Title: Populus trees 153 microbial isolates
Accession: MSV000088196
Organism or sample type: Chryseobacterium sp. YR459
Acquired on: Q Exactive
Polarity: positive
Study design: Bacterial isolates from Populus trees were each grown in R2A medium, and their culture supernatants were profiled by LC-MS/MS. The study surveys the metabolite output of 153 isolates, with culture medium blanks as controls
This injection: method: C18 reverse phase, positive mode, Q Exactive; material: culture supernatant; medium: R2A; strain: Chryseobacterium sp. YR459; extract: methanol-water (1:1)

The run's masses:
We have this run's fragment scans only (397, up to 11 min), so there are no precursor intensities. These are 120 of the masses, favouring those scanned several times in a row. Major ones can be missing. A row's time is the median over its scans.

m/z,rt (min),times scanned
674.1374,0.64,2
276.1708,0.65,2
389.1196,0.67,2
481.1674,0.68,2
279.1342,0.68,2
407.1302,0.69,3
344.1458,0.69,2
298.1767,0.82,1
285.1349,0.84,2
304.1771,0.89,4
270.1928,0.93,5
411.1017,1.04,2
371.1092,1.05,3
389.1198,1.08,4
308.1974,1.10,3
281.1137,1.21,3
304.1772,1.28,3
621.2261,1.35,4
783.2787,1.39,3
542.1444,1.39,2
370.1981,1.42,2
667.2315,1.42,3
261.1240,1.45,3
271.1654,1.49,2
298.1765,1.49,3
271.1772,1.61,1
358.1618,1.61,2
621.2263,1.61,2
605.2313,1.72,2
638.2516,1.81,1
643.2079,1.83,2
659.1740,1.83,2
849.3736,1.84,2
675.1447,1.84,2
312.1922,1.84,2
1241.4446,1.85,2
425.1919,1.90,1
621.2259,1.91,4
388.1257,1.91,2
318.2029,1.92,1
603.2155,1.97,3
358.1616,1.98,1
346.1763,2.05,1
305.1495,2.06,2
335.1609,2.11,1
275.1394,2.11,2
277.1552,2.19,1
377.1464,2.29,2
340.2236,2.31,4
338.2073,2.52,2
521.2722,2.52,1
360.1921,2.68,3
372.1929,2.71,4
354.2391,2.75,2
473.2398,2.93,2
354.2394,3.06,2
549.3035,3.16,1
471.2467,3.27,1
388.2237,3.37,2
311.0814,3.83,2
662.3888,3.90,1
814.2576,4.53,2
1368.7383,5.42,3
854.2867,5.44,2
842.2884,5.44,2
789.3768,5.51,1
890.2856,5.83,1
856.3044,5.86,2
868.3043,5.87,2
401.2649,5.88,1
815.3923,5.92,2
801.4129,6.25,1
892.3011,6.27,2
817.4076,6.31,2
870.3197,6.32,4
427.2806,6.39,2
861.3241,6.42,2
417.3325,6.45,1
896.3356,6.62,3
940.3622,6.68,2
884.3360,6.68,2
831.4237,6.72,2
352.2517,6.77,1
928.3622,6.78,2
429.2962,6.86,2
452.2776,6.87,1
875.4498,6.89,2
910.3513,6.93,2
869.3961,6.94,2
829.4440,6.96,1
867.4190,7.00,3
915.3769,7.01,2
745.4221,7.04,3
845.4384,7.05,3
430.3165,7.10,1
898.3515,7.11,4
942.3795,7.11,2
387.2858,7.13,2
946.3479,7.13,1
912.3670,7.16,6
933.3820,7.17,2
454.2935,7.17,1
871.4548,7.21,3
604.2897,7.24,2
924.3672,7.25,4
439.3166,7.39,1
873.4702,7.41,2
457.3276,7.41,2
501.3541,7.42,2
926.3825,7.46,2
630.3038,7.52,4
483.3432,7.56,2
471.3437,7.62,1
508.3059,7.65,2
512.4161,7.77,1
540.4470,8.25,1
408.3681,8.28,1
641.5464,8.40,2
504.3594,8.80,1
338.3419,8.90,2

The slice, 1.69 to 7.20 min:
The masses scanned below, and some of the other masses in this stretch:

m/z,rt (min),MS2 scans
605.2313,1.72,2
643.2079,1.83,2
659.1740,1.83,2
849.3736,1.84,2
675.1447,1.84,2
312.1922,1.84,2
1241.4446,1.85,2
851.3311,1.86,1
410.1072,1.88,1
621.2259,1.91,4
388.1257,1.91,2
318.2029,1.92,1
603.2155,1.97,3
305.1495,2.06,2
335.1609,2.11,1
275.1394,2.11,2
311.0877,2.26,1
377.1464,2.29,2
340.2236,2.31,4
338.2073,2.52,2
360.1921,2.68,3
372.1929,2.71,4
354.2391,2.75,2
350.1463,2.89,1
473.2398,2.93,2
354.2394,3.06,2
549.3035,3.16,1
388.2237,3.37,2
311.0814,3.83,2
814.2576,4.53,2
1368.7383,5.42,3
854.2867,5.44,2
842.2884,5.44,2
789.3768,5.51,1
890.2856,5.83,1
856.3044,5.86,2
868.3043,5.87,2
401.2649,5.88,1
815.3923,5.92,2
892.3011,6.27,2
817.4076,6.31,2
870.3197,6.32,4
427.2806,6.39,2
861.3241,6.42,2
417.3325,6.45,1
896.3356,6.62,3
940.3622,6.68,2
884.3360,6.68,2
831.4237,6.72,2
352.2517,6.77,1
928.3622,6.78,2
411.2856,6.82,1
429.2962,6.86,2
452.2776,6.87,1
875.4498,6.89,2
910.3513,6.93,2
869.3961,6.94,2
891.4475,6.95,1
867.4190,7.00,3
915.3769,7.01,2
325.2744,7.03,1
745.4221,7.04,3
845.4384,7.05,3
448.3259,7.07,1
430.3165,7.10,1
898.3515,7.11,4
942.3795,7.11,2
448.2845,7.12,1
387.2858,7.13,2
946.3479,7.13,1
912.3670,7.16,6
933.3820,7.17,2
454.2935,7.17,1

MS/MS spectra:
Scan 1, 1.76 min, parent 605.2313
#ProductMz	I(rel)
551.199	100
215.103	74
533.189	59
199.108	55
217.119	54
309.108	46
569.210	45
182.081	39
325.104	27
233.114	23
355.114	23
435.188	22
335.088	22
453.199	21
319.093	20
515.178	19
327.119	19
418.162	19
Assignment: Tentative composition C24H37N4O14+.
Peak formulas, by exact mass: m/z 182.081 C9H12NO3+ | m/z 199.108 C9H15N2O3+ | m/z 215.103 C9H15N2O4+ | m/z 217.119 C9H17N2O4+ | m/z 233.114 C9H17N2O5+ | m/z 309.108 C14H17N2O6+ | m/z 319.093 C15H15N2O6+ | m/z 325.104 C14H17N2O7+ | m/z 327.119 C14H19N2O7+ | m/z 335.088 C15H15N2O7+ | m/z 355.114 C15H19N2O8+ | m/z 418.162 C22H26O8+• | m/z 551.199 C24H31N4O11+ (3 H2O lost) | m/z 569.210 C24H33N4O12+ (2 H2O lost)

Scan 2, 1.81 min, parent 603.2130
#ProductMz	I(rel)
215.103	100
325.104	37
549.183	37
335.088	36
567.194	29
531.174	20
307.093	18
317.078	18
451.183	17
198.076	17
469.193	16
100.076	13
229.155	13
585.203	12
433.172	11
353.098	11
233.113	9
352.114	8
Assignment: Tentative composition C24H35N4O14+.
Peak formulas, by exact mass: m/z 100.076 C5H10NO+ | m/z 198.076 C9H12NO4+ | m/z 215.103 C9H15N2O4+ | m/z 229.155 C11H21N2O3+ | m/z 233.113 C9H17N2O5+ | m/z 307.093 C14H15N2O6+ | m/z 317.078 C15H13N2O6+ | m/z 325.104 C14H17N2O7+ | m/z 335.088 C15H15N2O7+ | m/z 352.114 C15H18N3O7+ | m/z 353.098 C15H17N2O8+ | m/z 451.183 C20H27N4O8+ | m/z 531.174 C24H27N4O10+ | m/z 549.183 C24H29N4O11+ (3 H2O lost) | m/z 567.194 C24H31N4O12+ (2 H2O lost) | m/z 585.203 C24H33N4O13+ (H2O lost)

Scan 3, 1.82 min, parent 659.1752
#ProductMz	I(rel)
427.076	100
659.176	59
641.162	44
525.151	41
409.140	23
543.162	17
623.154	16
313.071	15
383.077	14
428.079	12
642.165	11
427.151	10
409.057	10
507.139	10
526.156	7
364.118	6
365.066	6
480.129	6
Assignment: Best formula C27H31FN2O16 as [M+H]+; not identified further.
Peak formulas, by exact mass: m/z 313.071 C17H13O6+ | m/z 507.139 C26H23N2O9+ | m/z 623.154 C27H28FN2O14+ (2 H2O lost) | m/z 641.162 C27H30FN2O15+ (H2O lost) | m/z 659.176 C27H32FN2O16+ precursor

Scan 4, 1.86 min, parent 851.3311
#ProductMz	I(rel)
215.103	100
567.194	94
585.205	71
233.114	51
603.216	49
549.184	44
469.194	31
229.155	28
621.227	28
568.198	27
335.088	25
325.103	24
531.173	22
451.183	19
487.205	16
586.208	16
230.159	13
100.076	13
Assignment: Small ions: 100.076 C5H10NO+. No formula scored well. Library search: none.

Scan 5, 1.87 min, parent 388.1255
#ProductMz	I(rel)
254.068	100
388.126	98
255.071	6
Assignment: Tentatively Cc1cc2nc3c(=O)[nH]c(=O)nc-3n(CC(O)C(O)C(O)CO)c2cc1C#N or a related isomer (C17H17N5O6, [M+H]+).
Peak formulas, by exact mass: m/z 254.068 C12H8N5O2+ | m/z 388.126 C17H18N5O6+ precursor
Candidates for C17H17N5O6 [M+H]+, with the chance of each: Cc1cc2nc3c(=O)[nH]c(=O)nc-3n(CC(O)C(O)C(O)CO)c2cc1C#N, p=30% | [C-]#[N+]c1cc2c(cc1C)nc1c(=O)[nH]c(=O)nc-1n2CC(O)C(O)C(O)CO, p=16% | none of these, p=54%

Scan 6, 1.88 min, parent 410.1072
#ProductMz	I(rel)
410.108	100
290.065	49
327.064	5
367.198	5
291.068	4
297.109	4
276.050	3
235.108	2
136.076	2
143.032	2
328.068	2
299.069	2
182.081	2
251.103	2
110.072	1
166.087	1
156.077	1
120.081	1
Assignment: Comes out with scan 5, and together they fit one molecule, C17H17N5O6, as [M+H]+ there and [M+Na]+ here. That would make the ion C17H17N5NaO6+.
Peak formulas, by exact mass: m/z 235.108 C12H15N2O3+ | m/z 410.108 C17H17N5NaO6+ precursor
Candidates for C17H17N5O6 [M+Na]+, with the chance of each: Cc1cc2nc3c(=O)[nH]c(=O)nc-3n(CC(O)C(O)C(O)CO)c2cc1C#N, p=10% | none of these, p=90%

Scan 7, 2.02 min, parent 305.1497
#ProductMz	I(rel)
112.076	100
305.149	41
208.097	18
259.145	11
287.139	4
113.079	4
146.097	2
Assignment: Likely formula C16H20N2O4 ([M+H]+, ion C16H21N2O4+).
Peak formulas, by exact mass: m/z 112.076 C6H10NO+ | m/z 208.097 C11H14NO3+ (C5H7NO lost) | m/z 259.145 C15H19N2O2+ (CH2O2 lost) | m/z 287.139 C16H19N2O3+ (H2O lost) | m/z 305.149 C16H21N2O4+ precursor
Candidates for C16H20N2O4 [M+H]+, with the chance of each: CC(=O)N1CCCC1C(=O)NC(Cc1ccccc1)C(=O)O, p=23% | CC(=O)NC(Cc1ccccc1)C(=O)N1CCCC1C(=O)O, p=4% | none of these, p=73%

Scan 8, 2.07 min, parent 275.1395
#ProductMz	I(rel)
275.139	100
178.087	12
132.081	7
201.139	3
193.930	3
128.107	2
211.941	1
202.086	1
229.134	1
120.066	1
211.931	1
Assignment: Likely formula C15H18N2O3 ([M+H]+, ion C15H19N2O3+). Likely class: Carboxylic acids and derivatives.
Peak formulas, by exact mass: m/z 120.066 C4H10NO3+ | m/z 128.107 C7H14NO+ | m/z 132.081 C9H10N+ | m/z 178.087 C10H12NO2+ (C5H7NO lost) | m/z 201.139 C13H17N2+ (C2H2O3 lost) | m/z 202.086 C12H12NO2+ (C3H7NO lost) | m/z 229.134 C14H17N2O+ (CH2O2 lost) | m/z 275.139 C15H19N2O3+ precursor

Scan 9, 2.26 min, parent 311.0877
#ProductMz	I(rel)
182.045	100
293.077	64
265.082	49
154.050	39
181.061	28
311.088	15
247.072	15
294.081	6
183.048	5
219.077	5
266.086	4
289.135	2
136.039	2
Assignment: Likely formula C13H14N2O7 ([M+H]+, ion C13H15N2O7+). Likely class: Carboxylic acids and derivatives.
Peak formulas, by exact mass: m/z 154.050 C7H8NO3+ | m/z 181.061 C8H9N2O3+ | m/z 182.045 C8H8NO4+ | m/z 219.077 C11H11N2O3+ (C2H4O4 lost) | m/z 247.072 C12H11N2O4+ (CH2O2 + H2O lost) | m/z 265.082 C12H13N2O5+ (CH2O2 lost) | m/z 293.077 C13H13N2O6+ (H2O lost) | m/z 311.088 C13H15N2O7+ precursor

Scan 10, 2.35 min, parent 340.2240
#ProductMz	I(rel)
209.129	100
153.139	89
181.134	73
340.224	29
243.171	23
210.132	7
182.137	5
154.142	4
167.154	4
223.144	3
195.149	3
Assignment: Likely formula C17H29N3O4 ([M+H]+, ion C17H30N3O4+).
Peak formulas, by exact mass: m/z 153.139 C9H17N2+ | m/z 181.134 C10H17N2O+ | m/z 209.129 C11H17N2O2+ | m/z 243.171 C12H23N2O3+ (C5H7NO lost) | m/z 340.224 C17H30N3O4+ precursor

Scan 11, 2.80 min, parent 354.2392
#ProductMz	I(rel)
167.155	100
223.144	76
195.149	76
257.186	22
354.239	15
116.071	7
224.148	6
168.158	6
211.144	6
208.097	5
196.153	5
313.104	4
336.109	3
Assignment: Likely formula C18H31N3O4 ([M+H]+, ion C18H32N3O4+). Likely class: Carboxylic acids and derivatives.
Peak formulas, by exact mass: m/z 116.071 C5H10NO2+ | m/z 167.155 C10H19N2+ | m/z 195.149 C11H19N2O+ | m/z 208.097 C11H14NO3+ | m/z 211.144 C11H19N2O2+ | m/z 223.144 C12H19N2O2+ | m/z 257.186 C13H25N2O3+ (C5H7NO lost) | m/z 354.239 C18H32N3O4+ precursor

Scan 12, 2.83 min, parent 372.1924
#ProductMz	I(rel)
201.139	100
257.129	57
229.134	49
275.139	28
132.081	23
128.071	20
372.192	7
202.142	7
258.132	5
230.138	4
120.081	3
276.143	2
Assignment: Likely formula C20H25N3O4 ([M+H]+, ion C20H26N3O4+).
Peak formulas, by exact mass: m/z 128.071 C6H10NO2+ | m/z 132.081 C9H10N+ | m/z 201.139 C13H17N2+ | m/z 229.134 C14H17N2O+ | m/z 257.129 C15H17N2O2+ | m/z 275.139 C15H19N2O3+ (C5H7NO lost) | m/z 372.192 C20H26N3O4+ precursor

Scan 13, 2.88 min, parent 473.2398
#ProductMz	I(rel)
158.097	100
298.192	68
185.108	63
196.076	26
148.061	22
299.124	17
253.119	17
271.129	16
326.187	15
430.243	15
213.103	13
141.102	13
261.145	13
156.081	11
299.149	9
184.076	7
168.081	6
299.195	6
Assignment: Likely formula C24H32N4O6 ([M+H]+, ion C24H33N4O6+).
Peak formulas, by exact mass: m/z 141.102 C7H13N2O+ | m/z 148.061 C5H10NO4+ | m/z 156.081 C11H10N+ | m/z 158.097 C11H12N+ | m/z 168.081 C12H10N+ | m/z 184.076 C12H10NO+ | m/z 185.108 C12H13N2+ | m/z 196.076 C13H10NO+ | m/z 213.103 C13H13N2O+ | m/z 253.119 C12H17N2O4+ | m/z 261.145 C11H21N2O5+ | m/z 271.129 C12H19N2O5+ | m/z 298.192 C18H24N3O+ | m/z 299.124 C13H19N2O6+ | m/z 299.149 C15H23O6+ | m/z 326.187 C19H24N3O2+

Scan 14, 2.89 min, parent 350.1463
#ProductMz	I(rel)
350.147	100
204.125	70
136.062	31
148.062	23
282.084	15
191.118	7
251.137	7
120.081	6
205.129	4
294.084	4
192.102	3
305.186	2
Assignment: Likely formula C15H19N5O5 ([M+H]+, ion C15H20N5O5+).
Peak formulas, by exact mass: m/z 120.081 C8H10N+ | m/z 136.062 C5H6N5+ | m/z 148.062 C6H6N5+ | m/z 191.118 C11H15N2O+ | m/z 192.102 C11H14NO2+ | m/z 204.125 C10H14N5+ | m/z 251.137 C11H17N5O2+• | m/z 282.084 C10H12N5O5+ (C5H8 lost) | m/z 294.084 C11H12N5O5+ (C4H8 lost) | m/z 350.147 C15H20N5O5+ precursor
Candidates for C15H19N5O5 [M+H]+, with the chance of each: CC(C)=CCNc1ncnc2c1ncn2C1OC(C(=O)O)C(O)C1O (in silico), p=14% | none of these, p=86%

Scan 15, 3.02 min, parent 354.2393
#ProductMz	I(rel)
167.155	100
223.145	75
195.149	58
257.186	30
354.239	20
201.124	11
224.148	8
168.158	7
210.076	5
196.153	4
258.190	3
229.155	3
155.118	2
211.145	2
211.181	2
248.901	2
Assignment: Likely formula C18H31N3O4 ([M+H]+, ion C18H32N3O4+).
Peak formulas, by exact mass: m/z 167.155 C10H19N2+ | m/z 195.149 C11H19N2O+ | m/z 201.124 C9H17N2O3+ | m/z 210.076 C10H12NO4+ | m/z 223.145 C12H19N2O2+ | m/z 257.186 C13H25N2O3+ (C5H7NO lost) | m/z 354.239 C18H32N3O4+ precursor

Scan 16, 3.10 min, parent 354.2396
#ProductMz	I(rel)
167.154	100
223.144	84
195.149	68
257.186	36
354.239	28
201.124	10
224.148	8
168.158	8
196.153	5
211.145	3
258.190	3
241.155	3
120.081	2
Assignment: Likely formula C18H31N3O4 ([M+H]+, ion C18H32N3O4+). Likely class: Carboxylic acids and derivatives.
Peak formulas, by exact mass: m/z 167.154 C10H19N2+ | m/z 195.149 C11H19N2O+ | m/z 201.124 C9H17N2O3+ | m/z 223.144 C12H19N2O2+ | m/z 257.186 C13H25N2O3+ (C5H7NO lost) | m/z 354.239 C18H32N3O4+ precursor

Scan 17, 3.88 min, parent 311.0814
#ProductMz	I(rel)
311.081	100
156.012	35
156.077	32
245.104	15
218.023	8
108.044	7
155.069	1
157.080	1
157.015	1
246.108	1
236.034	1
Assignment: [M+H]+, C12H14N4O4S, COc1cc(NS(=O)(=O)c2ccc(N)cc2)nc(OC)n1, Sulfadimethoxine [level 2].
Peak formulas, by exact mass: m/z 108.044 C6H6NO+ | m/z 156.012 C6H6NO2S+ from *S(=O)(=O)c1ccc(N)cc1 | m/z 156.077 C6H10N3O2+ from *Nc1cc(OC)nc(OC)n1 | m/z 218.023 C6H8N3O4S+ from *S(=O)(=O)Nc1cc(OC)nc(OC)n1 | m/z 245.104 C12H13N4O2+ (H2O2S lost) | m/z 311.081 C12H15N4O4S+ precursor

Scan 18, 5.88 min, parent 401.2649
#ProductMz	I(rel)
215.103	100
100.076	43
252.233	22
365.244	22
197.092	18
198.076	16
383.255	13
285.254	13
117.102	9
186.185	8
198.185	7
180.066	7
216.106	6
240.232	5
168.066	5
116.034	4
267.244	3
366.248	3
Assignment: Likely formula C20H36N2O6 ([M+H]+, ion C20H37N2O6+).
Peak formulas, by exact mass: m/z 100.076 C5H10NO+ | m/z 117.102 C5H13N2O+ | m/z 168.066 C8H10NO3+ | m/z 180.066 C9H10NO3+ | m/z 186.185 C11H24NO+ | m/z 197.092 C9H13N2O3+ | m/z 198.076 C9H12NO4+ | m/z 198.185 C12H24NO+ | m/z 215.103 C9H15N2O4+ | m/z 240.232 C15H30NO+ | m/z 252.233 C16H30NO+ | m/z 285.254 C16H33N2O2+ | m/z 365.244 C20H33N2O4+ (2 H2O lost) | m/z 383.255 C20H35N2O5+ (H2O lost)

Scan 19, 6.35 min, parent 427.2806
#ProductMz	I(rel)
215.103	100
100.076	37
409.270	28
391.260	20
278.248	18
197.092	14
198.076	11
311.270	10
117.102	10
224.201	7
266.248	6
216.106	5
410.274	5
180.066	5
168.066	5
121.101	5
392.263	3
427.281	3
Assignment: Tentative composition C22H39N2O6+.
Peak formulas, by exact mass: m/z 100.076 C5H10NO+ | m/z 117.102 C5H13N2O+ | m/z 121.101 C9H13+ | m/z 168.066 C8H10NO3+ | m/z 180.066 C9H10NO3+ | m/z 197.092 C9H13N2O3+ | m/z 198.076 C9H12NO4+ | m/z 215.103 C9H15N2O4+ | m/z 224.201 C14H26NO+ | m/z 266.248 C17H32NO+ | m/z 278.248 C18H32NO+ | m/z 311.270 C18H35N2O2+ | m/z 391.260 C22H35N2O4+ (2 H2O lost) | m/z 409.270 C22H37N2O5+ (H2O lost) | m/z 427.281 C22H39N2O6+ precursor

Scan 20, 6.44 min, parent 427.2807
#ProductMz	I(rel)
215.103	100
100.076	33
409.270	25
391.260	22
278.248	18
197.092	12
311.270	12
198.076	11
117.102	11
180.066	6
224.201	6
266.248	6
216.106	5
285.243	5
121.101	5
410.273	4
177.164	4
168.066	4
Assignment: Tentative composition C22H39N2O6+.
Peak formulas, by exact mass: m/z 100.076 C5H10NO+ | m/z 117.102 C5H13N2O+ | m/z 121.101 C9H13+ | m/z 177.164 C13H21+ | m/z 180.066 C9H10NO3+ | m/z 197.092 C9H13N2O3+ | m/z 198.076 C9H12NO4+ | m/z 215.103 C9H15N2O4+ | m/z 224.201 C14H26NO+ | m/z 266.248 C17H32NO+ | m/z 278.248 C18H32NO+ | m/z 285.243 C17H33O3+ | m/z 311.270 C18H35N2O2+ | m/z 391.260 C22H35N2O4+ (2 H2O lost) | m/z 409.270 C22H37N2O5+ (H2O lost)

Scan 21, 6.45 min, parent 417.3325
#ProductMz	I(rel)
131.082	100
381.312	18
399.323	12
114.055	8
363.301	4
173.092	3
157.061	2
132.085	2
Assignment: Likely formula C22H44N2O5 ([M+H]+, ion C22H45N2O5+).
Peak formulas, by exact mass: m/z 114.055 C5H8NO2+ | m/z 131.082 C5H11N2O2+ | m/z 363.301 C22H39N2O2+ (3 H2O lost) | m/z 381.312 C22H41N2O3+ (2 H2O lost) | m/z 399.323 C22H43N2O4+ (H2O lost)

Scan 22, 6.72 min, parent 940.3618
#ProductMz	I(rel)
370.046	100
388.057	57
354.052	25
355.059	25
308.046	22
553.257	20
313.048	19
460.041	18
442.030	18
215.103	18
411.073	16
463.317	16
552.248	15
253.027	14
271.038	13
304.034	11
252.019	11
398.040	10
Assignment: No formula scored well. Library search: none.

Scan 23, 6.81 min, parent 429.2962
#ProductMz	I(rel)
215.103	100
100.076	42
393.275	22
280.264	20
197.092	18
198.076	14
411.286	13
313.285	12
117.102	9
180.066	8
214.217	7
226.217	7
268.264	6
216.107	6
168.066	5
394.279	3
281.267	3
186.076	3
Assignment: Likely formula C22H40N2O6 ([M+H]+, ion C22H41N2O6+).
Peak formulas, by exact mass: m/z 100.076 C5H10NO+ | m/z 117.102 C5H13N2O+ | m/z 168.066 C8H10NO3+ | m/z 180.066 C9H10NO3+ | m/z 197.092 C9H13N2O3+ | m/z 198.076 C9H12NO4+ | m/z 214.217 C13H28NO+ | m/z 215.103 C9H15N2O4+ | m/z 226.217 C14H28NO+ | m/z 268.264 C17H34NO+ | m/z 280.264 C18H34NO+ | m/z 313.285 C18H37N2O2+ | m/z 393.275 C22H37N2O4+ (2 H2O lost) | m/z 411.286 C22H39N2O5+ (H2O lost)

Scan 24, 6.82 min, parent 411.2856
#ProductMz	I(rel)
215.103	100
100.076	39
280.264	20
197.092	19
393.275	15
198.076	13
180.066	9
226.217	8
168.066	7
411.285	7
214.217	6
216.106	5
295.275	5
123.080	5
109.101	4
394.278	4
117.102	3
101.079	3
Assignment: Appears at about the same time as scan 23, and the two masses fit one molecule, C22H40N2O6, as [M+H]+ there and [M+H-H2O]+ here. The ion is then C22H39N2O5+.
Peak formulas, by exact mass: m/z 100.076 C5H10NO+ | m/z 123.080 C8H11O+ | m/z 168.066 C8H10NO3+ | m/z 180.066 C9H10NO3+ | m/z 197.092 C9H13N2O3+ | m/z 198.076 C9H12NO4+ | m/z 214.217 C13H28NO+ | m/z 215.103 C9H15N2O4+ | m/z 226.217 C14H28NO+ | m/z 280.264 C18H34NO+ | m/z 295.275 C18H35N2O+ | m/z 393.275 C22H37N2O4+ (H2O lost) | m/z 411.285 C22H39N2O5+ precursor

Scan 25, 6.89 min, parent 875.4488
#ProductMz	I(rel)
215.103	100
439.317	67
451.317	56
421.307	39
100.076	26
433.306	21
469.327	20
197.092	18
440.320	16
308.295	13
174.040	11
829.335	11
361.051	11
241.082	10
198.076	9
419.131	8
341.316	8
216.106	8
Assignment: Small ions: 100.076 C5H10NO+. No formula scored well. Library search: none.

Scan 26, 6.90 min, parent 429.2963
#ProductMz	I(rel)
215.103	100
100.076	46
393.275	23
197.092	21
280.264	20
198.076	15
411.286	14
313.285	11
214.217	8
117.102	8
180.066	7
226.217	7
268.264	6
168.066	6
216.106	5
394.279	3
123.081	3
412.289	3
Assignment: Likely formula C22H40N2O6 ([M+H]+, ion C22H41N2O6+).
Peak formulas, by exact mass: m/z 100.076 C5H10NO+ | m/z 117.102 C5H13N2O+ | m/z 168.066 C8H10NO3+ | m/z 180.066 C9H10NO3+ | m/z 197.092 C9H13N2O3+ | m/z 198.076 C9H12NO4+ | m/z 214.217 C13H28NO+ | m/z 215.103 C9H15N2O4+ | m/z 226.217 C14H28NO+ | m/z 268.264 C17H34NO+ | m/z 280.264 C18H34NO+ | m/z 313.285 C18H37N2O2+ | m/z 393.275 C22H37N2O4+ (2 H2O lost) | m/z 411.286 C22H39N2O5+ (H2O lost)

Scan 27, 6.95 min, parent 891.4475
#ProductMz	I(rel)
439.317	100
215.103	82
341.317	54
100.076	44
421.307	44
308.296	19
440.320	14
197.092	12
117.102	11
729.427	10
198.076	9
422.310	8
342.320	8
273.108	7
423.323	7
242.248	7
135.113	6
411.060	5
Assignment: Small ions: 135.113 C5H15N2O2+, 117.102 C5H13N2O+, 100.076 C5H10NO+. No formula scored well. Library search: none.

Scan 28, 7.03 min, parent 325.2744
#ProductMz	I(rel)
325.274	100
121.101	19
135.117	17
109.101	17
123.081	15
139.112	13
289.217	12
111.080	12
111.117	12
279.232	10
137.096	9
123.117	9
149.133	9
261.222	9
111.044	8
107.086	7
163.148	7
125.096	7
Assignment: Composition C20H37O3+; not identified further.
Peak formulas, by exact mass: m/z 107.086 C8H11+ | m/z 109.101 C8H13+ | m/z 111.044 C6H7O2+ | m/z 111.080 C7H11O+ | m/z 111.117 C8H15+ | m/z 121.101 C9H13+ | m/z 123.081 C8H11O+ | m/z 123.117 C9H15+ | m/z 125.096 C8H13O+ | m/z 135.117 C10H15+ | m/z 137.096 C9H13O+ | m/z 139.112 C9H15O+ | m/z 149.133 C11H17+ | m/z 163.148 C12H19+ | m/z 261.222 C18H29O+ | m/z 279.232 C18H31O2+ (C2H6O lost) | m/z 325.274 C20H37O3+ precursor

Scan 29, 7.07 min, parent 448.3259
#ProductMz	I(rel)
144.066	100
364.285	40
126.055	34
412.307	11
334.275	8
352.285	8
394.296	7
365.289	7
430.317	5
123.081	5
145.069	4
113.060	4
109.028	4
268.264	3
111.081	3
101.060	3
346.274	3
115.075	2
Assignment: Likely formula C23H45NO7 ([M+H]+, ion C23H46NO7+).
Peak formulas, by exact mass: m/z 123.081 C8H11O+ | m/z 126.055 C6H8NO2+ | m/z 144.066 C6H10NO3+ | m/z 334.275 C21H36NO2+ | m/z 352.285 C21H38NO3+ | m/z 364.285 C22H38NO3+ | m/z 394.296 C23H40NO4+ (3 H2O lost) | m/z 412.307 C23H42NO5+ (2 H2O lost) | m/z 430.317 C23H44NO6+ (H2O lost)

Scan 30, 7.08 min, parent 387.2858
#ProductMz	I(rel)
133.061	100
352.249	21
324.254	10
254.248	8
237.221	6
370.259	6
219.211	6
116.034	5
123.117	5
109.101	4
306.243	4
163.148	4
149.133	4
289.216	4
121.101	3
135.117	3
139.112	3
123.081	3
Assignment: Composition C20H39N2O5+; not identified further. Likely class: Carboxylic acids and derivatives.
Peak formulas, by exact mass: m/z 109.101 C8H13+ | m/z 116.034 C4H6NO3+ | m/z 123.117 C9H15+ | m/z 133.061 C4H9N2O3+ | m/z 163.148 C12H19+ | m/z 219.211 C16H27+ | m/z 237.221 C16H29O+ | m/z 254.248 C16H32NO+ | m/z 306.243 C19H32NO2+ | m/z 324.254 C19H34NO3+ (CH5NO2 lost) | m/z 352.249 C20H34NO4+ (H2O + NH3 lost) | m/z 370.259 C20H36NO5+ (NH3 lost)

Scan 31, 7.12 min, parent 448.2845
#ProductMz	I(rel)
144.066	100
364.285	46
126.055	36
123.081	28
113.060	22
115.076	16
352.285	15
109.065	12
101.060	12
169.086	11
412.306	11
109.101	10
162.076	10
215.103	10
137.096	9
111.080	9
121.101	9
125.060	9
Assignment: Small ions: 144.066 C6H10NO3+, 137.096 C9H13O+, 126.055 C6H8NO2+, 125.060 C7H9O2+, 123.081 C8H11O+, 121.101 C9H13+, 115.076 C6H11O2+, 113.060 C6H9O2+, 111.080 C7H11O+, 109.101 C8H13+, 109.065 C7H9O+, 101.060 C5H9O2+. No formula scored well. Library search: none.

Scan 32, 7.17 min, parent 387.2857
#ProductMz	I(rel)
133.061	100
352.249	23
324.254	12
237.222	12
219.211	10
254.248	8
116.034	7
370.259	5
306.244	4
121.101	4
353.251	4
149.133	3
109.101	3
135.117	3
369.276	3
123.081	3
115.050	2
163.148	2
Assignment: Composition C20H39N2O5+; not identified further.
Peak formulas, by exact mass: m/z 116.034 C4H6NO3+ | m/z 133.061 C4H9N2O3+ | m/z 219.211 C16H27+ | m/z 237.222 C16H29O+ | m/z 254.248 C16H32NO+ | m/z 306.244 C19H32NO2+ | m/z 324.254 C19H34NO3+ (CH5NO2 lost) | m/z 352.249 C20H34NO4+ (H2O + NH3 lost) | m/z 370.259 C20H36NO5+ (NH3 lost)

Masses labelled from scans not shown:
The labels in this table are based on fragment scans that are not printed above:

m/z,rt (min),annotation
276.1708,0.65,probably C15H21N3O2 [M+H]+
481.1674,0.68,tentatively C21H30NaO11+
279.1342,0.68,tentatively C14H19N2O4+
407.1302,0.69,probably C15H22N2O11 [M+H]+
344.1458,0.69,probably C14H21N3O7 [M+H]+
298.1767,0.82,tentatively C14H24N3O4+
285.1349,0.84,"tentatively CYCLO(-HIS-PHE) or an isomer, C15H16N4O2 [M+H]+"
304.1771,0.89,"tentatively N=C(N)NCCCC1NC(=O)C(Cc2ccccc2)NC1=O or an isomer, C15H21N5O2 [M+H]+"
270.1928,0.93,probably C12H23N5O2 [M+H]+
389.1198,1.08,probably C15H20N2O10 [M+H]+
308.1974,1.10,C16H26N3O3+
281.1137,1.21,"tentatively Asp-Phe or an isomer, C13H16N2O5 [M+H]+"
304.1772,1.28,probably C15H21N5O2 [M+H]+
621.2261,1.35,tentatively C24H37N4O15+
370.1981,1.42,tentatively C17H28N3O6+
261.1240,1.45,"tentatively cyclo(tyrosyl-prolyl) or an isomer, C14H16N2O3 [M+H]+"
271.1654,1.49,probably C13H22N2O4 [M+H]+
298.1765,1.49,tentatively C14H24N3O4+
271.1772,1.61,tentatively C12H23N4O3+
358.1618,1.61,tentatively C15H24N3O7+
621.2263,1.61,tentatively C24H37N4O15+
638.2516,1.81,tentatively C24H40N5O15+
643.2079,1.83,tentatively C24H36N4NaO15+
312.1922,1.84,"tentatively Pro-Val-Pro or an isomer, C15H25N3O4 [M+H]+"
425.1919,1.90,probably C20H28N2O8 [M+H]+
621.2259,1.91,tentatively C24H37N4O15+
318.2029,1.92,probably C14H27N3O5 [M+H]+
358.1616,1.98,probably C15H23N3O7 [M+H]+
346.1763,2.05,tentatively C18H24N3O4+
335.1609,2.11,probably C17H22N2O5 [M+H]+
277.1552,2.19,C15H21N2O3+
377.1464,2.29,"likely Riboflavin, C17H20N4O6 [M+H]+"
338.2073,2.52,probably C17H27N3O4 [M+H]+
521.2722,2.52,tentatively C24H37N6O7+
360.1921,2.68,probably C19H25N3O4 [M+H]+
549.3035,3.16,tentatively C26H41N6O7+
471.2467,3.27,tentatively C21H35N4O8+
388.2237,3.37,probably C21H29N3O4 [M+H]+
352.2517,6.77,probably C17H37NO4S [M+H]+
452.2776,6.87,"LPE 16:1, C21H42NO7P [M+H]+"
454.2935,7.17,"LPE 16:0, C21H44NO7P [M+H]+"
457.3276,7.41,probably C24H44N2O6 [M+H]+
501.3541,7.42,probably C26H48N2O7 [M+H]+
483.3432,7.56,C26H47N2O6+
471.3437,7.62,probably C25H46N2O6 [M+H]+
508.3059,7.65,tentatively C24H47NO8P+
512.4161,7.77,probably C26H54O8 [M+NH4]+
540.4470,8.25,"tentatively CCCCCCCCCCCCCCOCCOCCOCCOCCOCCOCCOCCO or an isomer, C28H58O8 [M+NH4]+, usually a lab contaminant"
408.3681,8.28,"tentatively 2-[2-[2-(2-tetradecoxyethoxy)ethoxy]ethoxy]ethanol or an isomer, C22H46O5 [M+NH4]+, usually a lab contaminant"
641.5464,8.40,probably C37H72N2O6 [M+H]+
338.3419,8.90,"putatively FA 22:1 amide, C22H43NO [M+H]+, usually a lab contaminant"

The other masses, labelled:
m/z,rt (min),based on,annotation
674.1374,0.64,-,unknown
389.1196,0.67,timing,probably [M+H-H2O]+ of the molecule that gives 407.1302 (C15H22N2O11)
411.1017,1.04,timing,probably [M+Na]+ of the molecule that gives 389.1198 (C15H20N2O10)
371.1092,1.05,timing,probably [M+H-H2O]+ of the molecule that gives 389.1198 (C15H20N2O10)
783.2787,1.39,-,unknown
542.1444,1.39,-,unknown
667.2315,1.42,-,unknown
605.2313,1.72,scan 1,tentatively C24H37N4O14+
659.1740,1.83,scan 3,probably C27H31FN2O16 [M+H]+
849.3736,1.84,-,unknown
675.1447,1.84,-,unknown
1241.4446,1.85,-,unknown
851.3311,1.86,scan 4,unknown
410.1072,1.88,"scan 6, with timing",probably [M+Na]+ of the molecule that gives 388.1257 (C17H17N5O6)
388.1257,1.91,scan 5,"tentatively Cc1cc2nc3c(=O)[nH]c(=O)nc-3n(CC(O)C(O)C(O)CO)c2cc1C#N or an isomer, C17H17N5O6 [M+H]+"
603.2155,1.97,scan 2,tentatively C24H35N4O14+
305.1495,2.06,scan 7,probably C16H20N2O4 [M+H]+
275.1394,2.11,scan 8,probably C15H18N2O3 [M+H]+
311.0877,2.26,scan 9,probably C13H14N2O7 [M+H]+
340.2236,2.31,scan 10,probably C17H29N3O4 [M+H]+
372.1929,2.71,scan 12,probably C20H25N3O4 [M+H]+
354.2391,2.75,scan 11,probably C18H31N3O4 [M+H]+
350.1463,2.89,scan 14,probably C15H19N5O5 [M+H]+
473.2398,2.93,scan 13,probably C24H32N4O6 [M+H]+
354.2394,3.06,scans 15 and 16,probably C18H31N3O4 [M+H]+
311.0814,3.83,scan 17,"putatively Sulfadimethoxine, C12H14N4O4S [M+H]+, often an added standard"
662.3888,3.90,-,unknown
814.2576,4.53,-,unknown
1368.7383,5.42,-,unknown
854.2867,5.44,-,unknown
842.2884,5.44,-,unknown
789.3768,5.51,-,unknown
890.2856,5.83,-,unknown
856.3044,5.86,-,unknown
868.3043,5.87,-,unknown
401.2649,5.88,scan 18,probably C20H36N2O6 [M+H]+
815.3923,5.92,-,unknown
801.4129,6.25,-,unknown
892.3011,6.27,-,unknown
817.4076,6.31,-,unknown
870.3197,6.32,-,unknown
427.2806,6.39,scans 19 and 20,tentatively C22H39N2O6+
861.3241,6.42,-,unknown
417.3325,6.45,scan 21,probably C22H44N2O5 [M+H]+
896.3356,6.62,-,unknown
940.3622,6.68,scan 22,unknown
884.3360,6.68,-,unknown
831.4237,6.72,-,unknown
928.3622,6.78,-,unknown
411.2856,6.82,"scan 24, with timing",probably [M+H-H2O]+ of the molecule that gives 429.2962 (C22H40N2O6)
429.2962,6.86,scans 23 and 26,probably C22H40N2O6 [M+H]+
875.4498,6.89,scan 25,unknown
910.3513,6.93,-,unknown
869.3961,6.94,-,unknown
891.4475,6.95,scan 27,unknown
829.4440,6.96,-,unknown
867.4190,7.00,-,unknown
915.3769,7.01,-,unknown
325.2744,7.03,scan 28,C20H37O3+
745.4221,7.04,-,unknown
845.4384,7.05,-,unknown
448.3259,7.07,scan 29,probably C23H45NO7 [M+H]+
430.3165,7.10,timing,probably [M+H-H2O]+ of the molecule that gives 448.3259 (C23H45NO7)
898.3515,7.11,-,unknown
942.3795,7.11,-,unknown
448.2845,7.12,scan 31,unknown
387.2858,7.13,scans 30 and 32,C20H39N2O5+
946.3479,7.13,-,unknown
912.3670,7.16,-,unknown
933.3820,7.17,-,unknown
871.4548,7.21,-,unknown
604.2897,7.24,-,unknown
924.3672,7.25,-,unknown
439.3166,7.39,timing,probably [M+H-H2O]+ of the molecule that gives 457.3276 (C24H44N2O6)
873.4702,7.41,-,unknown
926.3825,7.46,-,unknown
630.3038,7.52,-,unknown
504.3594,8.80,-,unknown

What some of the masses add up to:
- At 0.69 min, 2 masses probably come from one molecule, C15H22N2O11: 407.1302 [M+H]+ and 389.1196 [M+H-H2O]+.
- At 1.08 min, 3 masses probably come from one molecule, C15H20N2O10: 389.1198 [M+H]+, 411.1017 [M+Na]+ and 371.1092 [M+H-H2O]+.
- At 1.91 min, 2 masses probably come from one molecule, tentatively Cc1cc2nc3c(=O)[nH]c(=O)nc-3n(CC(O)C(O)C(O)CO)c2cc1C#N or an isomer (C17H17N5O6): 388.1257 [M+H]+ and 410.1072 [M+Na]+.
- At 6.86 min, 2 masses probably come from one molecule, C22H40N2O6: 429.2962 [M+H]+ and 411.2856 [M+H-H2O]+.
- At 7.07 min, 2 masses probably come from one molecule, C23H45NO7: 448.3259 [M+H]+ and 430.3165 [M+H-H2O]+.
- At 7.41 min, 2 masses probably come from one molecule, C24H44N2O6: 457.3276 [M+H]+ and 439.3166 [M+H-H2O]+.